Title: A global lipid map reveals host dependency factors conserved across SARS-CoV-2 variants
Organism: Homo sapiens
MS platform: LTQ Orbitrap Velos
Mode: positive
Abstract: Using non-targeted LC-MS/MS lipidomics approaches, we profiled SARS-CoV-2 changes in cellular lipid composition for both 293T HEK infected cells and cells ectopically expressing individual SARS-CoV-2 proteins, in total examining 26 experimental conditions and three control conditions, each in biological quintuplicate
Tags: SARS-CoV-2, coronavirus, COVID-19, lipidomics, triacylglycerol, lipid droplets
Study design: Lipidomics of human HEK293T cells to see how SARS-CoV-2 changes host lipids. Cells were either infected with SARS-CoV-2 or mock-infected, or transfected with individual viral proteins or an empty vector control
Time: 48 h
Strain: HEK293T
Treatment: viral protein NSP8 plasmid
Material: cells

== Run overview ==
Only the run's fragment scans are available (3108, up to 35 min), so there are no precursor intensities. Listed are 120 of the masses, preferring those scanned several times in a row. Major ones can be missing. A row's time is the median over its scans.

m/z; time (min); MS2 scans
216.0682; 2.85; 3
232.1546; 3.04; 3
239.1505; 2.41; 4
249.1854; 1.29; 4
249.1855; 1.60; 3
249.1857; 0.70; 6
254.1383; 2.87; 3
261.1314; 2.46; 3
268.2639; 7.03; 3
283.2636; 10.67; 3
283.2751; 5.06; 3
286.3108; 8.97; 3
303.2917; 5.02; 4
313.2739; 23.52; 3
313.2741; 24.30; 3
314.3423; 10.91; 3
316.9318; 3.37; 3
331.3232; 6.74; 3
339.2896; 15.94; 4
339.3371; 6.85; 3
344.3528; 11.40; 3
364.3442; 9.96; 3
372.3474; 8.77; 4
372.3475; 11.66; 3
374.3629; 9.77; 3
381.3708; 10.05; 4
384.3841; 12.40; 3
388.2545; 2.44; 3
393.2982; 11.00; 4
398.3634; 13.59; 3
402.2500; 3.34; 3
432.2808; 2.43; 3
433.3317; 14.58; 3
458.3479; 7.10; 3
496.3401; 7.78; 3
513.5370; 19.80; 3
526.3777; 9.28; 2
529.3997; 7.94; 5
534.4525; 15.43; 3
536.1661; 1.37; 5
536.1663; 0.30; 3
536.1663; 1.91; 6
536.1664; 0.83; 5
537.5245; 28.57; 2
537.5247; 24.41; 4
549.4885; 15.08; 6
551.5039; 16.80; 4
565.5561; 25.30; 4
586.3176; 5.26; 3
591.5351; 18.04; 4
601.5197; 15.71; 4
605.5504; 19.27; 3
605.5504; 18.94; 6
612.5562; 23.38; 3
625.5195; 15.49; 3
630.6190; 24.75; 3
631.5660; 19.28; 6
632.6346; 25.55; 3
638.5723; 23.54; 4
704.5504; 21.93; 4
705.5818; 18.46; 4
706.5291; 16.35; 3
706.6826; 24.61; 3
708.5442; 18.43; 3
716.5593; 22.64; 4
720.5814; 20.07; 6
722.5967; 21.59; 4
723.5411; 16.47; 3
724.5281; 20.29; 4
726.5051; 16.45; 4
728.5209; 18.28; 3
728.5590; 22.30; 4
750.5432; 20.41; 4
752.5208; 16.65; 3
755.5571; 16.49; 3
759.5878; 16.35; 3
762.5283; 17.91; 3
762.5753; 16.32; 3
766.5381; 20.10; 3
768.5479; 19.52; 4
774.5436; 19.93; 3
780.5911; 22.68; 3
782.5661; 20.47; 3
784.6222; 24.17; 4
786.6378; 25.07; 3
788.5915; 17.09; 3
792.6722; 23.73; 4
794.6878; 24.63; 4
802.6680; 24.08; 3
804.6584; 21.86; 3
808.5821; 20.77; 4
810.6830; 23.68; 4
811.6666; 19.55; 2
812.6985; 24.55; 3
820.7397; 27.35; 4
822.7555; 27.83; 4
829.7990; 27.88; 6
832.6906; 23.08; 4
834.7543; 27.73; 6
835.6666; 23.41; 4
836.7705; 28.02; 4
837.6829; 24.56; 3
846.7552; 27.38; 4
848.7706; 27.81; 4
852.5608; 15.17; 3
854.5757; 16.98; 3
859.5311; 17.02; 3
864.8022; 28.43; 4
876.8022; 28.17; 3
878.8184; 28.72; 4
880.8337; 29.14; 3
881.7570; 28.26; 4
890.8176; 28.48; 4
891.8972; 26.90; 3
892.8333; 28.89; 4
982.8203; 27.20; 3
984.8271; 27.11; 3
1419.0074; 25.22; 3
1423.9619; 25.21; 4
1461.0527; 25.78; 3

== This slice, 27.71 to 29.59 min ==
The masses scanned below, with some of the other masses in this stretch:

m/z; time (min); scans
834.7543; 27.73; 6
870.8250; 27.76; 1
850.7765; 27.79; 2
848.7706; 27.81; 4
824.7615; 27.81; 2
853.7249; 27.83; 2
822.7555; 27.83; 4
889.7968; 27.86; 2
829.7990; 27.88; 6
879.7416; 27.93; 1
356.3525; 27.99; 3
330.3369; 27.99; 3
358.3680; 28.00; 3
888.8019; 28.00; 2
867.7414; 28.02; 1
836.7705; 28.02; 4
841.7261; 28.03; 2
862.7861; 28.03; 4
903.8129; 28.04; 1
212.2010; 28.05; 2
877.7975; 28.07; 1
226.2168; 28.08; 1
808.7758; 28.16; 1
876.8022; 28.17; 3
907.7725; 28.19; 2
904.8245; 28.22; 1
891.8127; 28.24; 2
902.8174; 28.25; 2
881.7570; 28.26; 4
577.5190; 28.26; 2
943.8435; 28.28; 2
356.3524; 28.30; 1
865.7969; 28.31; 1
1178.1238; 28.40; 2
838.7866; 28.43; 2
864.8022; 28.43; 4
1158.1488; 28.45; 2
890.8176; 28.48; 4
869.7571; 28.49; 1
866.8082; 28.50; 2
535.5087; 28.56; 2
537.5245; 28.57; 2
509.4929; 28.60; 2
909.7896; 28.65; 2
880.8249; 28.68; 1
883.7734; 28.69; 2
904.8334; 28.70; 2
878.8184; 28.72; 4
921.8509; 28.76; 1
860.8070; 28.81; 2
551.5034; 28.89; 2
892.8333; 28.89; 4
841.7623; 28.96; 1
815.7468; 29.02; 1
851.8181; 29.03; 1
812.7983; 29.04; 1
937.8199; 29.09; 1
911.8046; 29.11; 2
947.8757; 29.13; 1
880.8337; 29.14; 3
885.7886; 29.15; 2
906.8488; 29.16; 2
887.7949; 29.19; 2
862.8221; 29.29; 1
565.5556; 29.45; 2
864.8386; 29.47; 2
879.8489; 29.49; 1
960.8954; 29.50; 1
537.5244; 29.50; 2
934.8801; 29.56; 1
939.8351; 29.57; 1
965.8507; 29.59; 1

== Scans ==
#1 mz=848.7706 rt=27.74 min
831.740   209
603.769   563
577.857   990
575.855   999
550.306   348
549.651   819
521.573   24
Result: Ion formula probably C53H102NO6+. This scan alone may not settle the call. Much of the strong signal is not assigned to this ion.

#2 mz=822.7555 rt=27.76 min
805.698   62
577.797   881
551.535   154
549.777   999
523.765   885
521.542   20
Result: Ion formula probably C51H100NO6+. This scan alone may not settle the call. Much of the strong signal is not assigned to this ion.

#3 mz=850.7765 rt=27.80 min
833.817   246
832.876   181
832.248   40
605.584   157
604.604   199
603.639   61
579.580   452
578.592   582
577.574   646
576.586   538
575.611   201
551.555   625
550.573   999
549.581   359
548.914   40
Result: Ion formula probably C53H102NO6+. The selected precursor is its M+2 isotope peak.

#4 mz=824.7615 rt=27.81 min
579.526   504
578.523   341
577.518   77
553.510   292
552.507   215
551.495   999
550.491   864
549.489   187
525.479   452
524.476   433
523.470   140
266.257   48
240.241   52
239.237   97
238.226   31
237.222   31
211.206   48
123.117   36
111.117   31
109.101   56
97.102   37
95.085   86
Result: Ion formula probably C51H100NO6+. The selected precursor is its M+2 isotope peak.

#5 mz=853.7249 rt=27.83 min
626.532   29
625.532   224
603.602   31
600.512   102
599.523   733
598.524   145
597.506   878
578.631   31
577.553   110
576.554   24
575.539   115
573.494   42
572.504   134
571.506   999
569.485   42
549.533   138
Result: Ion formula probably C53H98NaO6+.
Peak assignments:
571.506 C36H68NaO3+
577.553 C36H74NaO3+
597.506 C34H70NaO6+

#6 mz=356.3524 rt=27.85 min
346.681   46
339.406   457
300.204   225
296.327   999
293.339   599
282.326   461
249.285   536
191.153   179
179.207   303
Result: Ion formula probably C22H46NO2+. Much of the strong signal is not assigned to this ion.

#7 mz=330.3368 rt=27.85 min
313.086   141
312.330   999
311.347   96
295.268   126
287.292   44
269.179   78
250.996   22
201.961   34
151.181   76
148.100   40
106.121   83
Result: Ion formula probably C20H44NO2+.

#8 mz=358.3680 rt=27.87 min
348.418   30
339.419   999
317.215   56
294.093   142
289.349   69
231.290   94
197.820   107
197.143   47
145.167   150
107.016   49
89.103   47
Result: Ion formula probably C22H48NO2+. Much of the strong signal is not assigned to this ion.

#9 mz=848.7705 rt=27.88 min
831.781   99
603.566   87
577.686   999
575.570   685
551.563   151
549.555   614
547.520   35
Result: Ion formula probably C53H102NO6+. Much of the strong signal is not assigned to this ion.

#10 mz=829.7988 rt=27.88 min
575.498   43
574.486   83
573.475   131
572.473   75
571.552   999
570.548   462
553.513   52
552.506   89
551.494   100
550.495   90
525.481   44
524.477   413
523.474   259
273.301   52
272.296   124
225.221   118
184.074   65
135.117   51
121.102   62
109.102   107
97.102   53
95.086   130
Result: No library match. No formula scored well. By mass alone: 135.117 C10H15+, 121.102 C9H13+, 109.102 C8H13+, 97.102 C7H13+, 95.086 C7H11+.

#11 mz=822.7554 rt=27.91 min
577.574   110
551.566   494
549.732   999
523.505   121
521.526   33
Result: Ion formula probably C51H100NO6+.

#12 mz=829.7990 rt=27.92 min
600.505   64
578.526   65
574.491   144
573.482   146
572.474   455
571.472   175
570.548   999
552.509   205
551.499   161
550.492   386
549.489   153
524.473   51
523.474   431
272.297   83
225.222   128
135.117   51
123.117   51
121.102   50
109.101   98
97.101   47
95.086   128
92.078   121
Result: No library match. No formula scored well. By mass alone: 135.117 C10H15+, 123.117 C9H15+, 109.101 C8H13+, 95.086 C7H11+.

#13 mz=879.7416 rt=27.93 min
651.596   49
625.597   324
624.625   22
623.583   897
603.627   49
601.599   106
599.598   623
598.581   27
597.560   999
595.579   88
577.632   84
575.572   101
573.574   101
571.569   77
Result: Ion C55H100NaO6+, likely [M+Na]+ of C55H100O6; structure open. Class: Glycerolipids. This scan alone may not settle the call.
Peak assignments:
571.569 C36H75O4+
595.579 C40H76NaO+
599.598 C38H79O4+

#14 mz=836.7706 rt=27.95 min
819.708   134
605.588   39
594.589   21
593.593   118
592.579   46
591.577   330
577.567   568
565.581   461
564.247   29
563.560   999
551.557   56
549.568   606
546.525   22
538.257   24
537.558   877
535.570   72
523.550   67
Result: Ion formula probably C52H102NO6+. This scan alone may not settle the call.

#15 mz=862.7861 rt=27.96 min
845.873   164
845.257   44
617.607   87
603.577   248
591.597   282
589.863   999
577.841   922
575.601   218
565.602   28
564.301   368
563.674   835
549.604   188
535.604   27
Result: Ion formula probably C54H104NO6+. This scan alone may not settle the call. Much of the strong signal is not assigned to this ion.

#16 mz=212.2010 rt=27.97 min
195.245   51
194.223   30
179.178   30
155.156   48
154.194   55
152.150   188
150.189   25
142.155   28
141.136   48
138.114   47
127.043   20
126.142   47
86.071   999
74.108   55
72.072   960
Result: Ion formula probably C13H26NO+. This scan alone may not settle the call. Much of the strong signal is not assigned to this ion.

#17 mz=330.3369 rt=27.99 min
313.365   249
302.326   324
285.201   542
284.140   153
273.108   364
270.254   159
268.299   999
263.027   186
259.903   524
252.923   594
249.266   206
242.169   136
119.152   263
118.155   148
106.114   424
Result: Composition C20H44NO2+; not identified further. Much of the strong signal is not assigned to this ion.

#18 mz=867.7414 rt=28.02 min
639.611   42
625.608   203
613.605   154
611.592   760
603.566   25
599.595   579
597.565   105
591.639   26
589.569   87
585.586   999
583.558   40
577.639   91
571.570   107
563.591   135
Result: Composition C54H100NaO6+; not identified further. This scan alone may not settle the call.

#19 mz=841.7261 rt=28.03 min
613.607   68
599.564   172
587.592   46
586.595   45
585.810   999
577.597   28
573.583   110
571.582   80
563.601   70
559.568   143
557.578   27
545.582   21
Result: Composition C52H98NaO6+; not identified further. This scan alone may not settle the call. Much of the strong signal is not assigned to this ion.

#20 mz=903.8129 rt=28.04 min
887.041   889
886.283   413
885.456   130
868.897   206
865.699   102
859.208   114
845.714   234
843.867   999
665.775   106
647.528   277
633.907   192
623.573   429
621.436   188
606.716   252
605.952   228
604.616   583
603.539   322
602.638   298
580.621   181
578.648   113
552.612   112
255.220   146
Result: Ion formula probably C56H107N2O6+. Another ion of the same compound would help confirm this.

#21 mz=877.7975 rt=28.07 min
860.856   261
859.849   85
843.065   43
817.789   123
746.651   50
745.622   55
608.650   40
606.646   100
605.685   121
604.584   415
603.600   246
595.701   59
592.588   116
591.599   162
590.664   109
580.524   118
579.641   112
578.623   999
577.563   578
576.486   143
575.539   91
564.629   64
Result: Ion formula probably C54H105N2O6+. This scan alone may not settle the call.

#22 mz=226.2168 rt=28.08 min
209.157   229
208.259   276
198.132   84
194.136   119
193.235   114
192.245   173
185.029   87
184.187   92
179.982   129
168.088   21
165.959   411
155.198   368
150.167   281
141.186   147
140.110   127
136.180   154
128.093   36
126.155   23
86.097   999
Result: Ion formula probably C14H28NO+. Much of the strong signal is not assigned to this ion.

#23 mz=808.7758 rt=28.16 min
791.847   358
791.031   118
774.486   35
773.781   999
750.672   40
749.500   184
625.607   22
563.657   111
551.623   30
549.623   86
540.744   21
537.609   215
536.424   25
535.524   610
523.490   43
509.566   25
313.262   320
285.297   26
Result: Ion formula probably C51H102NO5+. This scan alone may not settle the call. Much of the strong signal is not assigned to this ion.

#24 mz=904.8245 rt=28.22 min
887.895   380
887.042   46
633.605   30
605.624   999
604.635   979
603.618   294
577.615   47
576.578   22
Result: Composition C57H108NO6+; not identified further. The selected precursor is its M+2 isotope peak.

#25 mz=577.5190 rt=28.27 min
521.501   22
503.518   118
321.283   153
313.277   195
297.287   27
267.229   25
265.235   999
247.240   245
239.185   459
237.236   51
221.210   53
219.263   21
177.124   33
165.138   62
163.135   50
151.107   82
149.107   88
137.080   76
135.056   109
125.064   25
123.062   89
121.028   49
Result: Ion formula probably C37H69O4+. This scan alone may not settle the call. Much of the strong signal is not assigned to this ion.

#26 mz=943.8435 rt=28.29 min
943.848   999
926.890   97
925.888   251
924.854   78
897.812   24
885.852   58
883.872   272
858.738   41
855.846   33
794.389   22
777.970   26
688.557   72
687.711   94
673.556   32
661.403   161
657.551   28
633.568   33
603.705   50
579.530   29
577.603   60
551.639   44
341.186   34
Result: Ion formula probably C59H111N2O6+. Another ion of the same compound would help confirm this.

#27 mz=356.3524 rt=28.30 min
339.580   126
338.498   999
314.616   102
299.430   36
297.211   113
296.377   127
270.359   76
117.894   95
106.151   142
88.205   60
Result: Ion formula probably C22H46NO2+. This scan alone may not settle the call. Much of the strong signal is not assigned to this ion.

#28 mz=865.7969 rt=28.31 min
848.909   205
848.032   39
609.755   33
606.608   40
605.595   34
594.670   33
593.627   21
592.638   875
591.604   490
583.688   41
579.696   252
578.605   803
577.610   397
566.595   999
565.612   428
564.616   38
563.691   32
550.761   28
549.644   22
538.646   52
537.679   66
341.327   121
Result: Ion formula probably C53H105N2O6+. This scan alone may not settle the call.

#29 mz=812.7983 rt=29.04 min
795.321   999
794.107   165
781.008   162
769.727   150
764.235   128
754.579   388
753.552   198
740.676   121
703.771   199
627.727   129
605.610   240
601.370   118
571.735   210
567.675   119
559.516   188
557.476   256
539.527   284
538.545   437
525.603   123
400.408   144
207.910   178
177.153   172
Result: Ion formula probably C51H104NO5+. The selected precursor is its M+2 isotope peak.

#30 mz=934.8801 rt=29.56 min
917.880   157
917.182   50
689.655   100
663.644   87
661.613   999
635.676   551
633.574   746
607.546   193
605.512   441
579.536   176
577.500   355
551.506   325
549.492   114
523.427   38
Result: Lipid: TG 56:1 (C59H112O6, [M+NH4]+). Sum composition; the individual chains are not resolved.
Peak assignments:
551.506 C35H67O4+
579.536 C37H71O4+
661.613 C43H81O4+

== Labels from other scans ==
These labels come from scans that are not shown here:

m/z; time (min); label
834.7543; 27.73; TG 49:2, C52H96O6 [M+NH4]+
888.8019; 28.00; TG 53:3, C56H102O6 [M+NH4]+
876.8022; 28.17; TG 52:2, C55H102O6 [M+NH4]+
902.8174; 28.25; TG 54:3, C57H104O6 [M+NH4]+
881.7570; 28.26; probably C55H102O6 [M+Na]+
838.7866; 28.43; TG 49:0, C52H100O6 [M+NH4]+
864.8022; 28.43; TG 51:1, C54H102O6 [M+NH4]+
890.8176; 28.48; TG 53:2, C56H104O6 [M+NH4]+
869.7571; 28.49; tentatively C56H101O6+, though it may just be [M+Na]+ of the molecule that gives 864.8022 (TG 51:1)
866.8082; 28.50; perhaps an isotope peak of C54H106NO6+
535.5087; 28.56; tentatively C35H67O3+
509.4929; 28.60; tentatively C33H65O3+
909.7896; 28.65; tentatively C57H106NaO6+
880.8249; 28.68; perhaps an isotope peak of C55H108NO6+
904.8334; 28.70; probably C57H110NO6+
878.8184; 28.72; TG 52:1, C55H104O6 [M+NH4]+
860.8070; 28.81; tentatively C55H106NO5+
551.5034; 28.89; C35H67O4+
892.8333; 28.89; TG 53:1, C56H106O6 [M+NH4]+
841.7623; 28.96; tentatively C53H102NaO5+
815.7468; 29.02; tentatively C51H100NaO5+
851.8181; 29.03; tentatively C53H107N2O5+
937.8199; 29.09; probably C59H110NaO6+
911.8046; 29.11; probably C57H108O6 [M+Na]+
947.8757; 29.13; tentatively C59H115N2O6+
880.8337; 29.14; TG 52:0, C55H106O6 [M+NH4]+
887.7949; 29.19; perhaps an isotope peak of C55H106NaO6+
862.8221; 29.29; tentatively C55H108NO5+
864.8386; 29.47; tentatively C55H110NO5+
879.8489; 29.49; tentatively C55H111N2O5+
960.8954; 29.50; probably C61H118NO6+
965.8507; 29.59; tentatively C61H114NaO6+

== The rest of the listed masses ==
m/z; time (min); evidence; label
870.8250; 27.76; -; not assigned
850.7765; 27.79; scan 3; perhaps an isotope peak of C53H102NO6+
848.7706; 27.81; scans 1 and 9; tentatively C53H102NO6+ (the spectrum may be mixed)
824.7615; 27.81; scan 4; perhaps an isotope peak of C51H100NO6+
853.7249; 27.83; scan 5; tentatively C53H98NaO6+
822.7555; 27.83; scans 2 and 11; tentatively C51H100NO6+ (the spectrum may be mixed)
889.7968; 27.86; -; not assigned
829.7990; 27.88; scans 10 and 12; not assigned
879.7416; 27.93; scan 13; probably C55H100O6 [M+Na]+
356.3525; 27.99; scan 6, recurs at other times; tentatively C22H46NO2+ (the spectrum may be mixed) (perhaps background, or a peak's tail)
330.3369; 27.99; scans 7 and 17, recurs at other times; tentatively C20H44NO2+ (perhaps background, or a peak's tail)
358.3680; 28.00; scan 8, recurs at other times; tentatively C22H48NO2+ (the spectrum may be mixed) (perhaps background, or a peak's tail)
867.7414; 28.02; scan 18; probably C54H100NaO6+
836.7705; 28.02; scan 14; tentatively C52H102NO6+
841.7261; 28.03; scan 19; probably C52H98NaO6+ (the spectrum may be mixed)
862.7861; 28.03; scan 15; tentatively C54H104NO6+ (the spectrum may be mixed)
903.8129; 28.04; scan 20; tentatively C56H107N2O6+
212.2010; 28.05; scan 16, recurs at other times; tentatively C13H26NO+ (the spectrum may be mixed) (perhaps background, or a peak's tail)
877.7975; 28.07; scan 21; tentatively C54H105N2O6+
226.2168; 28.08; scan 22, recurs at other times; tentatively C14H28NO+ (the spectrum may be mixed) (perhaps background, or a peak's tail)
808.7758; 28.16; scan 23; tentatively C51H102NO5+ (the spectrum may be mixed)
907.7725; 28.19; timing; probably [M+Na]+ of the molecule that gives 902.8174 (TG 54:3)
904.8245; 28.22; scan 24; perhaps an isotope peak of C57H108NO6+
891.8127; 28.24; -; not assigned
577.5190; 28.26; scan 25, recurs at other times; tentatively C37H69O4+ (the spectrum may be mixed) (perhaps background, or a peak's tail)
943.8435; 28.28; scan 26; tentatively C59H111N2O6+
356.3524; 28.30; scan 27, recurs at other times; tentatively C22H46NO2+ (the spectrum may be mixed) (perhaps background, or a peak's tail)
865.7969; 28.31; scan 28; tentatively C53H105N2O6+
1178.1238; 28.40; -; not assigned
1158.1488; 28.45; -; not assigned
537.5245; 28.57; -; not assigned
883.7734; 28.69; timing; probably [M+Na]+ of the molecule that gives 878.8184 (TG 52:1)
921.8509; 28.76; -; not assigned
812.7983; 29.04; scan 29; perhaps an isotope peak of C51H104NO5+
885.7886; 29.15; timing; probably [M+Na]+ of the molecule that gives 880.8337 (TG 52:0)
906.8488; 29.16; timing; probably [M+NH4]+ of the molecule that gives 911.8046 (C57H108O6)
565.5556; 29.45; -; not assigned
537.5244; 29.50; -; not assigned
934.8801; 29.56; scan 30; TG 56:1, C59H112O6 [M+NH4]+
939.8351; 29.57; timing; probably [M+Na]+ of the molecule that gives 934.8801 (TG 56:1)

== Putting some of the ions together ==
- At 28.25 min, 2 masses probably come from one molecule, TG 54:3 (C57H104O6): 902.8174 [M+NH4]+ and 907.7725 [M+Na]+.
- At 28.72 min, 2 masses probably come from one molecule, TG 52:1 (C55H104O6): 878.8184 [M+NH4]+ and 883.7734 [M+Na]+.
- At 29.11 min, 2 masses probably come from one molecule, C57H108O6: 911.8046 [M+Na]+ and 906.8488 [M+NH4]+.
- At 29.14 min, 2 masses probably come from one molecule, TG 52:0 (C55H106O6): 880.8337 [M+NH4]+ and 885.7886 [M+Na]+.
- At 29.56 min, 2 masses probably come from one molecule, TG 56:1 (C59H112O6): 934.8801 [M+NH4]+ and 939.8351 [M+Na]+.